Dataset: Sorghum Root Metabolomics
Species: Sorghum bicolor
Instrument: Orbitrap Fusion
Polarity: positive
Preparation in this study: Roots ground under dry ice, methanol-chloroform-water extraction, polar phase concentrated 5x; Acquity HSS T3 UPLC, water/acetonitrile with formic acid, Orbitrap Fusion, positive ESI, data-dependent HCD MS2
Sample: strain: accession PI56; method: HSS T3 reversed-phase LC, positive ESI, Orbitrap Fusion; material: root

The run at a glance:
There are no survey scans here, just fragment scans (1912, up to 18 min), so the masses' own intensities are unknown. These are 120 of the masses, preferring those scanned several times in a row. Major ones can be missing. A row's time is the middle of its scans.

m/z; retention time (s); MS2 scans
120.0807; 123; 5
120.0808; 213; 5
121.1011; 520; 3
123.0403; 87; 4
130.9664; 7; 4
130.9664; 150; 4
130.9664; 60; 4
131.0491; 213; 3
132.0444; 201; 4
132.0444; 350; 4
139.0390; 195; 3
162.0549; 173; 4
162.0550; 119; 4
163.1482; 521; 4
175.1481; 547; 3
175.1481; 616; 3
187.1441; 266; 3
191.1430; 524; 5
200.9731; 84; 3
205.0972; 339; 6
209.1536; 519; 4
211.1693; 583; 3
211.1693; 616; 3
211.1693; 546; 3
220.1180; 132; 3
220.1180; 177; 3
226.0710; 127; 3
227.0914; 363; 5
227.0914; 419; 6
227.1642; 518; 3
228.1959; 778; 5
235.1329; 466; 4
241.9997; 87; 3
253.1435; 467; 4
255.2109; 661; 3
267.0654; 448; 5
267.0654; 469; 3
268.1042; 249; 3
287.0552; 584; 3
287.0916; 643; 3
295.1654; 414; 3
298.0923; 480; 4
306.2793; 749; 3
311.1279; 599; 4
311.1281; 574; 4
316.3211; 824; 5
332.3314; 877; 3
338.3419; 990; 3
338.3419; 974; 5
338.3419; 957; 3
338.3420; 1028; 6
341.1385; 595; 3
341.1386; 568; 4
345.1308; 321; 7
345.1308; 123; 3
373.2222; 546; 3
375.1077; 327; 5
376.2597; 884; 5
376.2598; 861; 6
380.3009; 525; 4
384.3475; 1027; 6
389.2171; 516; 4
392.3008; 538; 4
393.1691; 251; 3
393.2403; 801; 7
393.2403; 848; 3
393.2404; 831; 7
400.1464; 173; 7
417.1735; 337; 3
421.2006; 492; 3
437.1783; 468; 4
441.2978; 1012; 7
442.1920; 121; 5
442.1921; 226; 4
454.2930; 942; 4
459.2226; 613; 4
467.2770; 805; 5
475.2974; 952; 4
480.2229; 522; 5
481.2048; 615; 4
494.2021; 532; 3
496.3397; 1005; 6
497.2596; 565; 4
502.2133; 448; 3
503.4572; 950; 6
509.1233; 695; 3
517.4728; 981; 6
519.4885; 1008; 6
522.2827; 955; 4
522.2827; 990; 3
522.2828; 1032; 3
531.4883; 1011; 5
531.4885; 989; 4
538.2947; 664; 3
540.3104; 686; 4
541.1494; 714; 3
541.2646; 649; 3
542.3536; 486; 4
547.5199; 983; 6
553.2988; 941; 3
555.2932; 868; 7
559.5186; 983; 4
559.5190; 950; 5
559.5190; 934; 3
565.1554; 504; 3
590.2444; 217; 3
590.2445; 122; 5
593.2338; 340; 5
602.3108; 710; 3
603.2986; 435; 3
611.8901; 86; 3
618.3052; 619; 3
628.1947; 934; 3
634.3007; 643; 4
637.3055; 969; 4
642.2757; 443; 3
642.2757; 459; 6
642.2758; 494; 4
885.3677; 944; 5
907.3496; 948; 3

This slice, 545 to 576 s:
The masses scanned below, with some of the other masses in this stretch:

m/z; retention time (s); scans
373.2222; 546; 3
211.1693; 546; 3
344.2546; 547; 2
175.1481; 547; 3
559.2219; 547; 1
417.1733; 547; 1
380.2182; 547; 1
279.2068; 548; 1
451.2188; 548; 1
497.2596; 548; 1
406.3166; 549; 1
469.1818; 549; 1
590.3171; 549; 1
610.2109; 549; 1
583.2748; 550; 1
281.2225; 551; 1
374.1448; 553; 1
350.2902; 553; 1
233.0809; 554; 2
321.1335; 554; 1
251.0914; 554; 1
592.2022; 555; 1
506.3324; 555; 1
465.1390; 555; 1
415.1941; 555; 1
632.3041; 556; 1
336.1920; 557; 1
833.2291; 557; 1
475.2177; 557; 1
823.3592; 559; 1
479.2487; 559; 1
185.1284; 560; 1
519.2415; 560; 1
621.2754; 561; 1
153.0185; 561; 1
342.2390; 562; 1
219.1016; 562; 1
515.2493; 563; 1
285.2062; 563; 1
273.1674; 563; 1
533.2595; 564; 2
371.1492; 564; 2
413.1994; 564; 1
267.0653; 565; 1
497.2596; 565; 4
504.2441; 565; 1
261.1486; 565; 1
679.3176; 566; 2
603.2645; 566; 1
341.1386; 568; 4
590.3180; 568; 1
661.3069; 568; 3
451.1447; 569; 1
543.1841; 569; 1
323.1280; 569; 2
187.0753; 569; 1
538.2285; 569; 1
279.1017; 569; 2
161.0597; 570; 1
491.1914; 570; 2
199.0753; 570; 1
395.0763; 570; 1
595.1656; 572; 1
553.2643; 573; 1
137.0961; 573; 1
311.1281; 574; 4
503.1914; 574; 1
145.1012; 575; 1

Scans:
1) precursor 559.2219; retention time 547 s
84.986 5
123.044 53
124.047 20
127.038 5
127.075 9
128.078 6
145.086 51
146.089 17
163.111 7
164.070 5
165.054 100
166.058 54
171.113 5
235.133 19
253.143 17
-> Low-mass fragments fit 163.111 C11H15O+, 145.086 C7H13O3+, 127.075 C7H11O2+, 123.044 C7H7O2+.

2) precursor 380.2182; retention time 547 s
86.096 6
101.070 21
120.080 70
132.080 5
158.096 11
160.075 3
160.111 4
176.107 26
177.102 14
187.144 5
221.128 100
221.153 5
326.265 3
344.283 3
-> Tentatively Thr-Phe-Leu, CC(C)CC(NC(=O)C(Cc1ccccc1)NC(=O)C(N)C(C)O)C(=O)O or a related isomer (C19H29N3O5, [M+H]+). Class: Polypeptides.
Peak assignments:
86.096: C5H12N+
101.070: C4H9N2O+
120.080: C8H10N+
132.080: C9H10N+
158.096: C11H12N+
176.107: C11H14NO+
177.102: C10H13N2O+
187.144: C9H19N2O2+
221.128: C12H17N2O2+
221.153: C14H21O2+
Candidates for C19H29N3O5 [M+H]+, with the chance of each:
Thr-Phe-Leu, CC(C)CC(NC(=O)C(Cc1ccccc1)NC(=O)C(N)C(C)O)C(=O)O, p=22%
Thr-Phe-Ile, CCC(C)C(NC(=O)C(Cc1ccccc1)NC(=O)C(N)C(C)O)C(=O)O, p=9%
other, p=69%

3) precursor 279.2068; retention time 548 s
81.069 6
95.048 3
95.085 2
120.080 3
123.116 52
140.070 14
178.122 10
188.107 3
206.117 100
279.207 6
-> Ion C16H27N2O2+, likely [M+H]+ of C16H26N2O2; structure open.
Peak assignments:
81.069: C6H9+
123.116: C9H15+
140.070: C7H10NO2+
178.122: C11H16NO+
206.117: C12H16NO2+
279.207: C16H27N2O2+ precursor

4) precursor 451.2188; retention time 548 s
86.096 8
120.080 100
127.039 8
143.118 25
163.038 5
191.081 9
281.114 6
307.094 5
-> Ion C21H31N4O7+, likely [M+H]+ of C21H30N4O7; structure open. Class: Polypeptides.
Peak assignments:
86.096: C5H12N+
120.080: C8H10N+
127.039: C6H7O3+
143.118: C7H15N2O+
163.038: C9H7O3+
191.081: C10H11N2O2+

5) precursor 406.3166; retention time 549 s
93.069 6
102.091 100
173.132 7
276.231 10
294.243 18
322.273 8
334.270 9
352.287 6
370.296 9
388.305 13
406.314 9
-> Ion C21H44NO6+, likely [M+H]+ of C21H43NO6; structure open. Class: Fatty Acyls.
Peak assignments:
93.069: C7H9+
102.091: C5H12NO+
173.132: C13H17+
276.231: C18H30NO+
294.243: C18H32NO2+
322.273: C20H36NO2+
388.305: C21H42NO5+
406.314: C21H44NO6+ precursor

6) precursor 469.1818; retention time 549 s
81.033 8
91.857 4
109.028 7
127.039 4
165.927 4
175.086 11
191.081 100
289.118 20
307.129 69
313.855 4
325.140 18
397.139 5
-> Best ion formula, uncertain: C21H29N2O10+.
Peak assignments:
81.033: C5H5O+
109.028: C6H5O2+
127.039: C6H7O3+
175.086: C10H11N2O+
191.081: C10H11N2O2+
289.118: C15H17N2O4+
397.139: C21H21N2O6+

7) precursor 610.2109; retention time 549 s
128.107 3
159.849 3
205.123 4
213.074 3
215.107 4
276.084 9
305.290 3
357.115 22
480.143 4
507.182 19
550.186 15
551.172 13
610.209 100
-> Ion C26H37NNaO14+, likely [M+Na]+ of C26H37NO14; structure open.
Peak assignments:
128.107: C7H14NO+
213.074: C10H13O5+
276.084: C12H15NNaO5+
357.115: C14H22NaO9+
507.182: C23H32NaO11+
610.209: C26H37NNaO14+ precursor

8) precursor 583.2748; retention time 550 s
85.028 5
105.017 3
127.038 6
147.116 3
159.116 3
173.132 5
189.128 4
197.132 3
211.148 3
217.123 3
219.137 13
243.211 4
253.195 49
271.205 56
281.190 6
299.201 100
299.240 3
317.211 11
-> The ion is C29H43O12+.
Peak assignments:
85.028: C4H5O2+
127.038: C6H7O3+
173.132: C13H17+
219.137: C14H19O2+
253.195: C19H25+
271.205: C19H27O+
317.211: C20H29O3+

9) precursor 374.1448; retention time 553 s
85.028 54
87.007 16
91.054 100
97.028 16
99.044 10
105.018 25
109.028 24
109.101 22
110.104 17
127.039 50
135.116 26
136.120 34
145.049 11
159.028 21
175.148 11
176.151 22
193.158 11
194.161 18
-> Tentatively O=C(O)CC(=O)OCC1OC(OCc2ccccc2)C(O)C(O)C1O or a related isomer (C16H20O9, [M+NH4]+).
Peak assignments:
85.028: C4H5O2+
87.007: C3H3O3+
91.054: C7H7+
97.028: C5H5O2+
99.044: C5H7O2+
105.018: C3H5O4+
109.028: C6H5O2+
109.101: C8H13+
127.039: C6H7O3+
135.116: C10H15+
145.049: C6H9O4+
159.028: C6H7O5+
175.148: C13H19+
193.158: C13H21O+

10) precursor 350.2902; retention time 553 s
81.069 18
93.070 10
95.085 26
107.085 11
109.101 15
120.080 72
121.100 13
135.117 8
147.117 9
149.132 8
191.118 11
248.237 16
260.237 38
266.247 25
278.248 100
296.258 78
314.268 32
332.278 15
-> Ion C18H40NO5+, likely [M+H]+ of C18H39NO5; structure open.
Peak assignments:
81.069: C6H9+
93.070: C7H9+
95.085: C7H11+
107.085: C8H11+
109.101: C8H13+
120.080: C8H10N+
121.100: C9H13+
135.117: C10H15+
147.117: C11H15+
149.132: C11H17+
248.237: C17H30N+
260.237: C18H30N+
266.247: C17H32NO+
278.248: C18H32NO+
296.258: C18H34NO2+
314.268: C18H36NO3+
332.278: C18H38NO4+

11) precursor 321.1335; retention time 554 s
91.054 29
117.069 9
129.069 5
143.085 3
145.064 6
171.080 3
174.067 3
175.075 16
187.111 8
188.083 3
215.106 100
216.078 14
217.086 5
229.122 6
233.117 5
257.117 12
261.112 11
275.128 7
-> Ion C17H21O6+, likely [M+H]+ of C17H20O6; structure open.
Peak assignments:
91.054: C7H7+
117.069: C9H9+
129.069: C10H9+
145.064: C10H9O+
175.075: C11H11O2+
187.111: C13H15O+
215.106: C14H15O2+
216.078: C13H12O3+•
217.086: C13H13O3+
229.122: C15H17O2+
261.112: C15H17O4+
275.128: C16H19O4+

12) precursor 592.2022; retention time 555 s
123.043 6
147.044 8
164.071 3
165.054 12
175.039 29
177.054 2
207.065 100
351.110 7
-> The ion is C28H34NO13+.
Peak assignments:
123.043: C7H7O2+
147.044: C9H7O2+
165.054: C9H9O3+
175.039: C10H7O3+
207.065: C11H11O4+
Candidates for C28H30O13 [M+NH4]+, with the chance of each:
COC(=O)C1(O)CC(O)C(OC(=O)C=Cc2cc(OC)c(O)c(OC)c2)C(OC(=O)C=Cc2ccc(O)c(O)c2)C1, p=7%
COC(=O)C1(O)CC(O)C(OC(=O)C=Cc2ccc(O)c(O)c2)C(OC(=O)C=Cc2cc(OC)c(O)c(OC)c2)C1, p=4%
COC(=O)C1(O)CC(OC(=O)C=Cc2ccc(O)c(O)c2)C(O)C(OC(=O)C=Cc2cc(OC)c(O)c(OC)c2)C1, p=3%
other, p=86%

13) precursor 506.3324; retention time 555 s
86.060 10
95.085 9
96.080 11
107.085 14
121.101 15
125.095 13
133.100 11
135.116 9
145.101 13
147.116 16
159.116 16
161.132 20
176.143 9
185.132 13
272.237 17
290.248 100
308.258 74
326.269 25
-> Low-mass fragments fit 161.132 C12H17+, 159.116 C12H15+, 147.116 C11H15+, 145.101 C11H13+, 135.116 C10H15+, 133.100 C10H13+, 125.095 C8H13O+, 121.101 C9H13+, 107.085 C8H11+, 96.080 C6H10N+, 95.085 C7H11+, 86.060 C4H8NO+. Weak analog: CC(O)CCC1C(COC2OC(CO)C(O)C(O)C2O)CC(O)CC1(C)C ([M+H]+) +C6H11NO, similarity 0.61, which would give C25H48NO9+.

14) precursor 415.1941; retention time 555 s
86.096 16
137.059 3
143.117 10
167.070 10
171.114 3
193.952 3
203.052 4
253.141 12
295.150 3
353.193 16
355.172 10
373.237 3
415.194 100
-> Losses from the precursor: C2H4O2 to 355.172, C6H10O5 to 253.141. Low-mass fragments fit 167.070 C9H11O3+, 143.117 C7H15N2O+, 137.059 C8H9O2+, 86.096 C5H12N+. Often a marker: 86.096 (leucine or isoleucine immonium); isomers are possible.

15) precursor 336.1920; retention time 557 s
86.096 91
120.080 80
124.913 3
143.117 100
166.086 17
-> Tentatively Gly-Leu-Phe, CC(C)CC(NC(=O)CN)C(=O)NC(Cc1ccccc1)C(=O)O or a related isomer (C17H25N3O4, [M+H]+).
Peak assignments:
86.096: C5H12N+
120.080: C8H10N+
143.117: C7H15N2O+
166.086: C9H12NO2+
Candidates for C17H25N3O4 [M+H]+, with the chance of each:
Gly-Leu-Phe, CC(C)CC(NC(=O)CN)C(=O)NC(Cc1ccccc1)C(=O)O, p=15%
Gly-Ile-Phe, CCC(C)C(NC(=O)CN)C(=O)NC(Cc1ccccc1)C(=O)O, p=3%
other, p=82%

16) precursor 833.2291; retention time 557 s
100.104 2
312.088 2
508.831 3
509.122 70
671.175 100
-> Best ion formula, uncertain: C42H41O18+.
Peak assignments:
509.122: C30H21O8+
671.175: C36H31O13+

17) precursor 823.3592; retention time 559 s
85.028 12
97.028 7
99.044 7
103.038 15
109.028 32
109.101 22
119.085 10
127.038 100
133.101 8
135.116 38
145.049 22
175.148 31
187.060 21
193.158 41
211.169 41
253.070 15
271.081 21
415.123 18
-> Low-mass fragments fit 145.049 C6H9O4+, 135.116 C10H15+, 133.101 C10H13+, 127.038 C6H7O3+, 119.085 C9H11+, 109.101 C8H13+, 109.028 C6H5O2+, 103.038 C4H7O3+, 99.044 C5H7O2+, 97.028 C5H5O2+, 85.028 C4H5O2+.

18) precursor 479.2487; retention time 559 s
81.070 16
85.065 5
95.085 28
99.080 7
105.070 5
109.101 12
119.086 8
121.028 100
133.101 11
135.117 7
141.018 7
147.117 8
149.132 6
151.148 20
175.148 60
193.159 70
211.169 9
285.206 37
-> Best ion formula, uncertain: C22H39O11+. This ion alone may not settle the call.
Peak assignments:
81.070: C6H9+
85.065: C5H9O+
95.085: C7H11+
99.080: C6H11O+
105.070: C8H9+
109.101: C8H13+
119.086: C9H11+
121.028: C7H5O2+
133.101: C10H13+
135.117: C10H15+
141.018: C6H5O4+
147.117: C11H15+
149.132: C11H17+
151.148: C11H19+
175.148: C13H19+
193.159: C13H21O+

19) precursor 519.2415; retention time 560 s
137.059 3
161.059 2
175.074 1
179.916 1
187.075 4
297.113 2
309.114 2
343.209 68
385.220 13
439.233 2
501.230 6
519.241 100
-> Ion C22H40NaO12+, likely [M+Na]+ of C22H40O12; structure open.

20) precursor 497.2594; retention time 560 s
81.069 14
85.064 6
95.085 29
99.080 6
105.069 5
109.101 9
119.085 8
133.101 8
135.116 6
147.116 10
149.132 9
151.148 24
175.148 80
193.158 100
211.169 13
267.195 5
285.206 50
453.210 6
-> Ion C22H41O12+, likely [M+H]+ of C22H40O12; structure open. Class: Fatty Acyls.
Peak assignments:
81.069: C6H9+
85.064: C5H9O+
95.085: C7H11+
99.080: C6H11O+
105.069: C8H9+
109.101: C8H13+
119.085: C9H11+
133.101: C10H13+
135.116: C10H15+
147.116: C11H15+
149.132: C11H17+
151.148: C11H19+
175.148: C13H19+
193.158: C13H21O+
211.169: C13H23O2+
267.195: C16H27O3+
285.206: C16H29O4+

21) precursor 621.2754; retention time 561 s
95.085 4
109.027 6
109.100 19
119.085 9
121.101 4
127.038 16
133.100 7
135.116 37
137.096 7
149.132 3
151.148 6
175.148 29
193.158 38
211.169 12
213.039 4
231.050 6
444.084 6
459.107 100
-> Ion C28H45O15+, likely [M+H]+ of C28H44O15; structure open.
Peak assignments:
95.085: C7H11+
109.027: C6H5O2+
109.100: C8H13+
119.085: C9H11+
127.038: C6H7O3+
133.100: C10H13+
135.116: C10H15+
137.096: C9H13O+
151.148: C11H19+
175.148: C13H19+
193.158: C13H21O+
211.169: C13H23O2+
231.050: C9H11O7+

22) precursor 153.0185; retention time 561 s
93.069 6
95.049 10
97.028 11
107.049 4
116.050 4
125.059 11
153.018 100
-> Best ion formula, uncertain: C7H5O4+.

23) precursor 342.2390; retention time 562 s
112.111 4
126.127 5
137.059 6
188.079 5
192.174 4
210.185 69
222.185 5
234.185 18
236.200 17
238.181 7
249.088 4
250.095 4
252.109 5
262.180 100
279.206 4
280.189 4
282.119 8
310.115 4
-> Tentative formulas, best first: C17H32N3O4+, score 0.54. The first would be C17H31N3O4 as [M+H]+. Assuming C17H32N3O4+: assigned ions: 280.189 C16H26NO3+, 279.206 C16H27N2O2+, 262.180 C16H24NO2+, 236.200 C15H26NO+, 234.185 C15H24NO+, 222.185 C14H24NO+, 210.185 C13H24NO+, 137.059 C8H9O2+, 126.127 C8H16N+, 112.111 C7H14N+.

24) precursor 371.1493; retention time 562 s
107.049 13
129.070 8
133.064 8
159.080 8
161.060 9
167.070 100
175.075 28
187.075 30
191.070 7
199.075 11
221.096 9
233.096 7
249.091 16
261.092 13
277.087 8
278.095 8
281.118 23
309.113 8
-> Best ion formula, uncertain: C21H23O6+.
Peak assignments:
107.049: C7H7O+
129.070: C10H9+
133.064: C9H9O+
159.080: C11H11O+
161.060: C10H9O2+
167.070: C9H11O3+
175.075: C11H11O2+
187.075: C12H11O2+
191.070: C11H11O3+
199.075: C13H11O2+
221.096: C16H13O+
233.096: C17H13O+
Candidates for C21H24O7 [M+H-H2O]+, with the chance of each:
Simulanol, COc1cc(C2Oc3c(OC)cc(C=CCO)cc3C2CO)cc(OC)c1O, p=20%
other, p=80%

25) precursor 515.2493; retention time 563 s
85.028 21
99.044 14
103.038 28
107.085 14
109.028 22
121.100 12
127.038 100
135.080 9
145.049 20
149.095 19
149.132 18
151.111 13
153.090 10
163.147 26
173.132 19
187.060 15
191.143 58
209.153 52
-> Ion C25H39O11+, likely [M+H]+ of C25H38O11; structure open.
Peak assignments:
85.028: C4H5O2+
99.044: C5H7O2+
103.038: C4H7O3+
107.085: C8H11+
109.028: C6H5O2+
121.100: C9H13+
127.038: C6H7O3+
135.080: C9H11O+
145.049: C6H9O4+
149.095: C10H13O+
149.132: C11H17+
151.111: C10H15O+
153.090: C9H13O2+
163.147: C12H19+
173.132: C13H17+
187.060: C8H11O5+
191.143: C13H19O+
209.153: C13H21O2+
Candidates for C25H38O11 [M+H]+, with the chance of each:
CC1=CC(=O)CC(C)(C)C1C=CC(C)OC1OC(CO)C(O)C(OC(=O)CC(C)(O)CC(=O)O)C1O (in silico), p=8%
CC1=CC(=O)CC(C)(C)C1C=CC(C)OC1OC(COC(=O)CC(C)(O)CC(=O)O)C(O)C(O)C1O (in silico), p=6%
other, p=86%

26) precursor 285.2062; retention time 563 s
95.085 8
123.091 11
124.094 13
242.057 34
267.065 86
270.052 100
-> Low-mass fragments fit 123.091 C7H11N2+, 95.085 C7H11+.

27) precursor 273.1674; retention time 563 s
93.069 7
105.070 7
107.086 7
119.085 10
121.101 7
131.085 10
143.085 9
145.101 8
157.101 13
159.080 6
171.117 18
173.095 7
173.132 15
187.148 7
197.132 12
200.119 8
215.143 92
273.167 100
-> Low-mass fragments fit 173.132 C13H17+, 171.117 C13H15+, 157.101 C12H13+, 145.101 C11H13+, 143.085 C11H11+, 131.085 C10H11+, 121.101 C9H13+, 119.085 C9H11+, 105.070 C8H9+, 93.069 C7H9+.

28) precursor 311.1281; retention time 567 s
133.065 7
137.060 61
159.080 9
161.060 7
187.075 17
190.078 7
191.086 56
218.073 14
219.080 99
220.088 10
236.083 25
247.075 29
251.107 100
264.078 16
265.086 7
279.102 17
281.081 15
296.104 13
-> The ion is C19H19O4+.
Peak assignments:
133.065: C9H9O+
137.060: C8H9O2+
159.080: C11H11O+
161.060: C10H9O2+
187.075: C12H11O2+
191.086: C15H11+
218.073: C16H10O+•
219.080: C16H11O+
220.088: C16H12O+•
236.083: C16H12O2+•
247.075: C17H11O2+

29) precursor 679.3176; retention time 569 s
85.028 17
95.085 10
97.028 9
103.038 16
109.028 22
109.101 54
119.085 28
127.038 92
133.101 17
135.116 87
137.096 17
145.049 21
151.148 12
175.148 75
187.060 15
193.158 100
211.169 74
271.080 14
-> Ion C31H51O16+, likely [M+H]+ of C31H50O16; structure open.
Peak assignments:
85.028: C4H5O2+
95.085: C7H11+
97.028: C5H5O2+
103.038: C4H7O3+
109.028: C6H5O2+
109.101: C8H13+
119.085: C9H11+
127.038: C6H7O3+
133.101: C10H13+
135.116: C10H15+
137.096: C9H13O+
145.049: C6H9O4+
151.148: C11H19+
175.148: C13H19+
187.060: C8H11O5+
193.158: C13H21O+
211.169: C13H23O2+
271.080: C12H15O7+

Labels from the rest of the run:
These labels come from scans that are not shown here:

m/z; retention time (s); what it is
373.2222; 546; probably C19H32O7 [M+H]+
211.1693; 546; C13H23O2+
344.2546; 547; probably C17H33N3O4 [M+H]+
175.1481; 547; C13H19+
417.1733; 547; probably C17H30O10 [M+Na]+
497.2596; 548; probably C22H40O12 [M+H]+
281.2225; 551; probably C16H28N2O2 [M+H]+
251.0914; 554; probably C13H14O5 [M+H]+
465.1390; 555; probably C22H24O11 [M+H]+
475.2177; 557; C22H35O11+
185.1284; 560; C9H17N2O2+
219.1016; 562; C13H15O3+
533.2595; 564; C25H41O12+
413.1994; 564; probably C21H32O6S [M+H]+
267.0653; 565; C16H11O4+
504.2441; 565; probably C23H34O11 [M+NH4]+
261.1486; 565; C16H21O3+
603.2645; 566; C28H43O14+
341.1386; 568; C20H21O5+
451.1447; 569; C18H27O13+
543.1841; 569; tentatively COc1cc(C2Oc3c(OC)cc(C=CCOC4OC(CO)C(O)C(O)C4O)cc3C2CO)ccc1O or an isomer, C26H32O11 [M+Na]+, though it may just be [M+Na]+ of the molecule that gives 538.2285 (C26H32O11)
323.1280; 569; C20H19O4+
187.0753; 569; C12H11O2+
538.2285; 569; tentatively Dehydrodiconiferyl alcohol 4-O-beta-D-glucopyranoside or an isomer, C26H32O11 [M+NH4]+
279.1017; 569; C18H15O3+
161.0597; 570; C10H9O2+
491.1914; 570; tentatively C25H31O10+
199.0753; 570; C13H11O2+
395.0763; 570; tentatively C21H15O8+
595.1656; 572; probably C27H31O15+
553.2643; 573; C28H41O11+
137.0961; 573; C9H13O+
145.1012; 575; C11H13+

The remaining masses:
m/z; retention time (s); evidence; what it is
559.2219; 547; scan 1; unassigned
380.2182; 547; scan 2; tentatively Thr-Phe-Leu or an isomer, C19H29N3O5 [M+H]+
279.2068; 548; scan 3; probably C16H26N2O2 [M+H]+
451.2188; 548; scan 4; probably C21H30N4O7 [M+H]+
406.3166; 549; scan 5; probably C21H43NO6 [M+H]+
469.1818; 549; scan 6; tentatively C21H29N2O10+
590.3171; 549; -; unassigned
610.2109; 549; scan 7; probably C26H37NO14 [M+Na]+
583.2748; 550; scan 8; C29H43O12+
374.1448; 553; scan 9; tentatively O=C(O)CC(=O)OCC1OC(OCc2ccccc2)C(O)C(O)C1O or an isomer, C16H20O9 [M+NH4]+
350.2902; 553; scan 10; probably C18H39NO5 [M+H]+
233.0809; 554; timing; probably [M+H-H2O]+ of the molecule that gives 251.0914 (C13H14O5)
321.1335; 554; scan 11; probably C17H20O6 [M+H]+
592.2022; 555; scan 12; C28H34NO13+
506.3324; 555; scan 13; unassigned
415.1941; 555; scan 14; unassigned
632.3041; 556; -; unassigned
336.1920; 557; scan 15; tentatively Gly-Leu-Phe or an isomer, C17H25N3O4 [M+H]+
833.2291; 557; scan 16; tentatively C42H41O18+
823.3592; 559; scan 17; unassigned
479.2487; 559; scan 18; tentatively C22H39O11+
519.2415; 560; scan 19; probably C22H40O12 [M+Na]+
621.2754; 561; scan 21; probably C28H44O15 [M+H]+
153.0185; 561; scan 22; tentatively C7H5O4+
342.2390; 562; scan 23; unassigned
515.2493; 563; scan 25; probably C25H38O11 [M+H]+
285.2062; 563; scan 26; unassigned
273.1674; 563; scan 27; unassigned
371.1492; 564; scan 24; tentatively C21H23O6+
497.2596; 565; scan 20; probably C22H40O12 [M+H]+
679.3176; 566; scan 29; probably C31H50O16 [M+H]+
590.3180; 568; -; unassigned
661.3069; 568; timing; probably [M+H-H2O]+ of the molecule that gives 679.3176 (C31H50O16)
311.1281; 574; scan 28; C19H19O4+
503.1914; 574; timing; probably [M+H-H2O]+ of the molecule that gives 538.2285 (C26H32O11)

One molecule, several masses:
- At 554 s, 2 masses probably come from one molecule, C13H14O5: 251.0914 [M+H]+ and 233.0809 [M+H-H2O]+.
- At 566 s, 2 masses probably come from one molecule, C31H50O16: 679.3176 [M+H]+ and 661.3069 [M+H-H2O]+.
- At 569 s, 2 masses probably come from one molecule, tentatively Dehydrodiconiferyl alcohol 4-O-beta-D-glucopyranoside or an isomer (C26H32O11): 538.2285 [M+NH4]+ and 503.1914 [M+H-H2O]+.